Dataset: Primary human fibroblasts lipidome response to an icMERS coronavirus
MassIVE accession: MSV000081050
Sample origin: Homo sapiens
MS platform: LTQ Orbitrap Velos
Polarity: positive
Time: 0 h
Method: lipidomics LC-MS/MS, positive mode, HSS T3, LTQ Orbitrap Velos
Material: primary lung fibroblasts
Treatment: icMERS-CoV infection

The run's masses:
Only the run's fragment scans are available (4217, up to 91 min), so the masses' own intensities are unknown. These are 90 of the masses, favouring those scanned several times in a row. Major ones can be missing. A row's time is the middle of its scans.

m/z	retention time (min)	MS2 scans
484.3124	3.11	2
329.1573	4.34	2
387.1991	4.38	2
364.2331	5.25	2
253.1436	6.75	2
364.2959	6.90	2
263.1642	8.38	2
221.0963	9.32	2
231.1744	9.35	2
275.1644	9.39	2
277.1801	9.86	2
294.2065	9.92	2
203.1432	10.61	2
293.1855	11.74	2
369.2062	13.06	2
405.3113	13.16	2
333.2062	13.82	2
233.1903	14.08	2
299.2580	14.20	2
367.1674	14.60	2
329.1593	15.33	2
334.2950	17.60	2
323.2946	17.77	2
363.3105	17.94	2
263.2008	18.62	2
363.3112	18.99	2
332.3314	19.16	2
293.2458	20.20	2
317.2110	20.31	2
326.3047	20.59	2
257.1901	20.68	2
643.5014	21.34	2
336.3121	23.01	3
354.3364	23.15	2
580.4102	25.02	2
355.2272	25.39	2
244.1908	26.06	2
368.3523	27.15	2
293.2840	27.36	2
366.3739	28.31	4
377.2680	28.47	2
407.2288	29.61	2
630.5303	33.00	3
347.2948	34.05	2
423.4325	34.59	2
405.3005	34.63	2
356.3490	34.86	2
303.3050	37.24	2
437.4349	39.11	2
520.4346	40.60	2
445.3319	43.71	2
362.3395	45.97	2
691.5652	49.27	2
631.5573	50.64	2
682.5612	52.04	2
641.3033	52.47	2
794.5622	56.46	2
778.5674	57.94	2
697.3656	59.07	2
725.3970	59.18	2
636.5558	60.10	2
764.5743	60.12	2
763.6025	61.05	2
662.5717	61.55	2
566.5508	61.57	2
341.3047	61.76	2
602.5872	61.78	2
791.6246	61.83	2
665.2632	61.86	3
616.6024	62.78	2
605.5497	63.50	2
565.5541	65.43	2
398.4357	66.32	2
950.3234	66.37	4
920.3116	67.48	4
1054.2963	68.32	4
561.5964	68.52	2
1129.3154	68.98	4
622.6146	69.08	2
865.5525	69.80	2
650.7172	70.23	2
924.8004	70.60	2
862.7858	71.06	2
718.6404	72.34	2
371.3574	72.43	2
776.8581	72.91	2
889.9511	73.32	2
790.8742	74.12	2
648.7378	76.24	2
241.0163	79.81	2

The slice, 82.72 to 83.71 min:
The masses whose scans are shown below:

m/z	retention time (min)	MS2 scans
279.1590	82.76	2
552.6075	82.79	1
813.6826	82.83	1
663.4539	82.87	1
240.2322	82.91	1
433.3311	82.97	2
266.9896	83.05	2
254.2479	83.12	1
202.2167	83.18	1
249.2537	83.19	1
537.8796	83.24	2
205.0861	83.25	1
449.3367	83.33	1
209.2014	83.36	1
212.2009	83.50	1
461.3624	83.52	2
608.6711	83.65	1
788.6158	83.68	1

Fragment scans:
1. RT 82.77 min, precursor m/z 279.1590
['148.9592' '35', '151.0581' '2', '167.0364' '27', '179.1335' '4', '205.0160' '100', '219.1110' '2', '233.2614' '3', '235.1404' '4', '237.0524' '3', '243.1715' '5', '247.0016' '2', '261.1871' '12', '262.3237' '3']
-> The ion is C16H23O4+. A better scan would help confirm this. Some main peaks are unassigned, so the spectrum may be mixed.

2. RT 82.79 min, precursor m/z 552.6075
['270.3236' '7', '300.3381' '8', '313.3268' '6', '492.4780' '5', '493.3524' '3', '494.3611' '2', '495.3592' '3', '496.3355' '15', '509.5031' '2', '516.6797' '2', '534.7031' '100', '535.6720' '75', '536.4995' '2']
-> Likely inorganic or metal-containing ion. Confidence 0.80.

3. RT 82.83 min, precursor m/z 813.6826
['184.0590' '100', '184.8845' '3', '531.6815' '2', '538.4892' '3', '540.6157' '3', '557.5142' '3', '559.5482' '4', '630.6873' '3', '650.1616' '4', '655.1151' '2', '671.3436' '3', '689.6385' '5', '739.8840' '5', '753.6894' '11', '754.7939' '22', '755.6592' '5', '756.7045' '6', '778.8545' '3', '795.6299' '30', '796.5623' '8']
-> Tentative composition C47H94N2O6P+. A better scan would help confirm this.

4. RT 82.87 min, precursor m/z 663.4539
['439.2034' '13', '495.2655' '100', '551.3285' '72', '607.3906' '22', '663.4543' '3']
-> [M+H]+ of C42H63O4P, probably Tris(2,4-di-tert-butylphenyl)phosphate, CC(C)(C)c1ccc(OP(=O)(Oc2ccc(C(C)(C)C)cc2C(C)(C)C)Oc2ccc(C(C)(C)C)cc2C(C)(C)C)c(C(C)(C)C)c1. Confidence 0.80. Class: Organic phosphoric acids and derivatives.
Peak formulas, by exact mass:
  439.2034 = C26H32O4P+
  495.2655 = C30H40O4P+
  551.3285 = C34H48O4P+
  607.3906 = C38H56O4P+ loss of C4H8
  663.4543 = C42H64O4P+ precursor
Ranked candidates for C42H63O4P [M+H]+:
  Tris(2,4-di-tert-butylphenyl)phosphate, CC(C)(C)c1ccc(OP(=O)(Oc2ccc(C(C)(C)C)cc2C(C)(C)C)Oc2ccc(C(C)(C)C)cc2C(C)(C)C)c(C(C)(C)C)c1 (0.80)
  tris(3,5-ditert-butylphenyl) phosphate, CC(C)(C)c1cc(OP(=O)(Oc2cc(C(C)(C)C)cc(C(C)(C)C)c2)Oc2cc(C(C)(C)C)cc(C(C)(C)C)c2)cc(C(C)(C)C)c1 (0.04)
  other (0.16)

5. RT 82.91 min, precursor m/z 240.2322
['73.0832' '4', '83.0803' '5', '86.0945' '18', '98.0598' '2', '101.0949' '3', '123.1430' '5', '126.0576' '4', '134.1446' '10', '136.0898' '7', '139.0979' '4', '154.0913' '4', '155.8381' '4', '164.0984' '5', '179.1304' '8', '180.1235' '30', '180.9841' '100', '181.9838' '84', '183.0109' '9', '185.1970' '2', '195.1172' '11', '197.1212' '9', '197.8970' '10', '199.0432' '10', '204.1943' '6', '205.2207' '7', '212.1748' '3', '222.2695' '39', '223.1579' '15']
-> Tentative composition C15H30NO+. Some main peaks are unassigned, so the spectrum may be mixed.

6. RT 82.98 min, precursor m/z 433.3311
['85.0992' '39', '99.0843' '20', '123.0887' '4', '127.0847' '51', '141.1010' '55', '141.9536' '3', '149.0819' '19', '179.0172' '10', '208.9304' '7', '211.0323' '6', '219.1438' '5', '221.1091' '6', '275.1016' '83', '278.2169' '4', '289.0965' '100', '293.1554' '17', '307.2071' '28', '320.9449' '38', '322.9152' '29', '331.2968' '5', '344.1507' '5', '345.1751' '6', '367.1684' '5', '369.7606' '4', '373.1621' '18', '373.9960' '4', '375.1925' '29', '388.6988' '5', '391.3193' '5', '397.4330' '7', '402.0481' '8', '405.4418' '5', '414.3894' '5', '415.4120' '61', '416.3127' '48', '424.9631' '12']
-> Tentative composition C27H45O4+. A better scan would help confirm this. Some main peaks are unassigned, so the spectrum may be mixed.

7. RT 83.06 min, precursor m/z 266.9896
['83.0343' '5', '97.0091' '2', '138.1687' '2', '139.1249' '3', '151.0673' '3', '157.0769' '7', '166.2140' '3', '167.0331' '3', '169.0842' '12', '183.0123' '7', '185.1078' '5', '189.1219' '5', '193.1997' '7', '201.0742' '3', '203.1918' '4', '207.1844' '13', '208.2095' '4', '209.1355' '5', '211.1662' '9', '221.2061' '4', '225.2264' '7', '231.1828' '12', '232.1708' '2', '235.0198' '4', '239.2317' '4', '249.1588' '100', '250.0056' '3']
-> Likely inorganic or metal-containing ion. A better scan would help confirm this. Confidence 0.78.

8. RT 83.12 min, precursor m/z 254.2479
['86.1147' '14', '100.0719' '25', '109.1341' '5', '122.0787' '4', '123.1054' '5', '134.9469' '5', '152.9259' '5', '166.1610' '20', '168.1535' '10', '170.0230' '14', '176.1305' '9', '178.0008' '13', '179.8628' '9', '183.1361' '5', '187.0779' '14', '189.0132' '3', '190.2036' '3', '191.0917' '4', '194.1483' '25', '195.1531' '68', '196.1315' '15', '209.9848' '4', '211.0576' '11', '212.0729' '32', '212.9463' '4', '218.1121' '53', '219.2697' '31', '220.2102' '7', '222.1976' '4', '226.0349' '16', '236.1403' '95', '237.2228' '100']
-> Tentative composition C16H32NO+. Some main peaks are unassigned, so the spectrum may be mixed.

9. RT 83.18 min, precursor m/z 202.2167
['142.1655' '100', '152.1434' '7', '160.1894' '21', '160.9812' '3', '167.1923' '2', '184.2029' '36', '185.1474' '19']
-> Tentative composition C12H28NO+. Some main peaks are unassigned, so the spectrum may be mixed.

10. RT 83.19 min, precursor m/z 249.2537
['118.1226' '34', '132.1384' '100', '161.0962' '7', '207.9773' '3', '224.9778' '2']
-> Low-mass fragments fit 132.1384 C7H18NO+, 118.1226 C6H16NO+. No formula scored well. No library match.

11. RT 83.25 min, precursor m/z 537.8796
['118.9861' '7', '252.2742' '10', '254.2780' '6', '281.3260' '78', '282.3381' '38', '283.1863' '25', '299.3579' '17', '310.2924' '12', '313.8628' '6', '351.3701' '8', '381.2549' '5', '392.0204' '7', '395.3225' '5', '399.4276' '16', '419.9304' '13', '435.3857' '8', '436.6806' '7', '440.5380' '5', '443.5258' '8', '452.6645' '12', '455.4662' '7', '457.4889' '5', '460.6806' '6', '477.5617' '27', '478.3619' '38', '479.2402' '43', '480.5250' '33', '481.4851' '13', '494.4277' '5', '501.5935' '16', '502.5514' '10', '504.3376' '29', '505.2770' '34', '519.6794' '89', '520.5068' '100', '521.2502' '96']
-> Likely inorganic or metal-containing ion. A better scan would help confirm this. Confidence 0.78.

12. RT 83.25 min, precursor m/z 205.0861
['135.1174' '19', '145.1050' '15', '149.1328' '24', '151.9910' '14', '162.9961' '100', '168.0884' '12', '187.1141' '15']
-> No formula scored well. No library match.

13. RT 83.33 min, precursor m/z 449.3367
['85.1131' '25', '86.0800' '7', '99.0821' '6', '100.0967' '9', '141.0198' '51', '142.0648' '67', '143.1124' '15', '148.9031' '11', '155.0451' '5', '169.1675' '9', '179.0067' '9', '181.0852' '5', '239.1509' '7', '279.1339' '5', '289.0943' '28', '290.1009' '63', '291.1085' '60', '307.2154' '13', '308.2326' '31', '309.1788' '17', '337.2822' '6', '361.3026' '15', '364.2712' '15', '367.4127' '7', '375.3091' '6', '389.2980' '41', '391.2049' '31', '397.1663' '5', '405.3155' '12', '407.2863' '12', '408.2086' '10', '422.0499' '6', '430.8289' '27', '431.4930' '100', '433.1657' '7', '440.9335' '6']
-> Low-mass fragments fit 155.0451 C6H7N2O3+, 142.0648 C10H8N+. No formula scored well. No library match.

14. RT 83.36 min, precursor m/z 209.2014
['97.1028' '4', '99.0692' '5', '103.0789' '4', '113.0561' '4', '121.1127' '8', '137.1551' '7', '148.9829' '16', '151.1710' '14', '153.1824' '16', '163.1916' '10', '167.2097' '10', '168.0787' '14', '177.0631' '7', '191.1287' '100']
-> The ion is C13H25N2+. A better scan would help confirm this. Some main peaks are unassigned, so the spectrum may be mixed.

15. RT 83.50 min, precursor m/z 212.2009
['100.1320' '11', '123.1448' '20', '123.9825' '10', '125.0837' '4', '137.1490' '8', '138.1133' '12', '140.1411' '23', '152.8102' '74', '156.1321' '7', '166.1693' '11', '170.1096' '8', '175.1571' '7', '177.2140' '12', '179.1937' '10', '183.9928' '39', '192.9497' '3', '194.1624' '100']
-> Tentative composition C13H26NO+. Some main peaks are unassigned, so the spectrum may be mixed.

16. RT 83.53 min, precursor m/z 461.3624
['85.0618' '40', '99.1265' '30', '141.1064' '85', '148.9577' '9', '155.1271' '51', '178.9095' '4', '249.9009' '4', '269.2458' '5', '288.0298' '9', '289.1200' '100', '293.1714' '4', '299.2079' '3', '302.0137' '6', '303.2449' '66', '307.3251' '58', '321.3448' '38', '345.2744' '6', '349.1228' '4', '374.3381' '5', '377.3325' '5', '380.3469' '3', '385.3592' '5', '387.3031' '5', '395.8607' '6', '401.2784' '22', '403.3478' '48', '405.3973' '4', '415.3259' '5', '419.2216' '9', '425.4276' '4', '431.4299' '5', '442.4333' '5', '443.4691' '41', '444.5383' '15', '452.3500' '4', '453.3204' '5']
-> The ion is C29H49O4+. A better scan would help confirm this. Some main peaks are unassigned, so the spectrum may be mixed.

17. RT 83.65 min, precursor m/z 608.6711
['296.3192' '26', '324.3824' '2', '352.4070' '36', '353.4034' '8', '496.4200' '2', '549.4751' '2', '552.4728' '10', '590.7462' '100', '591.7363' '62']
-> Tentative composition C41H86NO+. A better scan would help confirm this.

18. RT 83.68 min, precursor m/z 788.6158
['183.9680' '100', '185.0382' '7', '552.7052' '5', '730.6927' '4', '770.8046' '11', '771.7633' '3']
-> Tentative composition C44H87NO8P+. Some main peaks are unassigned, so the spectrum may be mixed.

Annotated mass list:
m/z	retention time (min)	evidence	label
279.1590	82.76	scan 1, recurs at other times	probably C16H23O4+ (the spectrum may be mixed) (perhaps background, or a peak's tail)
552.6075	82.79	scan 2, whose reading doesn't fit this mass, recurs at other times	unknown (perhaps background, or a peak's tail)
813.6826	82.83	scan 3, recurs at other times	tentatively C47H94N2O6P+ (perhaps background, or a peak's tail)
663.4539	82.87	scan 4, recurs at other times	likely Tris(2,4-di-tert-butylphenyl)phosphate, C42H63O4P [M+H]+, usually a lab contaminant (perhaps background, or a peak's tail)
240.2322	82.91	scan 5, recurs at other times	tentatively C15H30NO+ (the spectrum may be mixed) (perhaps background, or a peak's tail)
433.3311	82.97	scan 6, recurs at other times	tentatively C27H45O4+ (the spectrum may be mixed) (perhaps background, or a peak's tail)
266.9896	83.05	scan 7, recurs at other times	probably an inorganic or metal-containing ion (perhaps background, or a peak's tail)
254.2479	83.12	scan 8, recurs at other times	tentatively C16H32NO+ (the spectrum may be mixed) (perhaps background, or a peak's tail)
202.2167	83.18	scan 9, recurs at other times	tentatively C12H28NO+ (the spectrum may be mixed) (perhaps background, or a peak's tail)
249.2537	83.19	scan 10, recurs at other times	unknown (perhaps background, or a peak's tail)
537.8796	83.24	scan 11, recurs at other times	probably an inorganic or metal-containing ion (perhaps background, or a peak's tail)
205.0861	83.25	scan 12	unknown
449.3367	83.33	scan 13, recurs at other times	unknown (perhaps background, or a peak's tail)
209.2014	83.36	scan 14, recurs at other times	probably C13H25N2+ (the spectrum may be mixed) (perhaps background, or a peak's tail)
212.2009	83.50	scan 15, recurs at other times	tentatively C13H26NO+ (the spectrum may be mixed) (perhaps background, or a peak's tail)
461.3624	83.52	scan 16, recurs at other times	probably C29H49O4+ (the spectrum may be mixed) (perhaps background, or a peak's tail)
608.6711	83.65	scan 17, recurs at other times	tentatively C41H86NO+ (perhaps background, or a peak's tail)
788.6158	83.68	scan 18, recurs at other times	tentatively C44H87NO8P+ (the spectrum may be mixed) (perhaps background, or a peak's tail)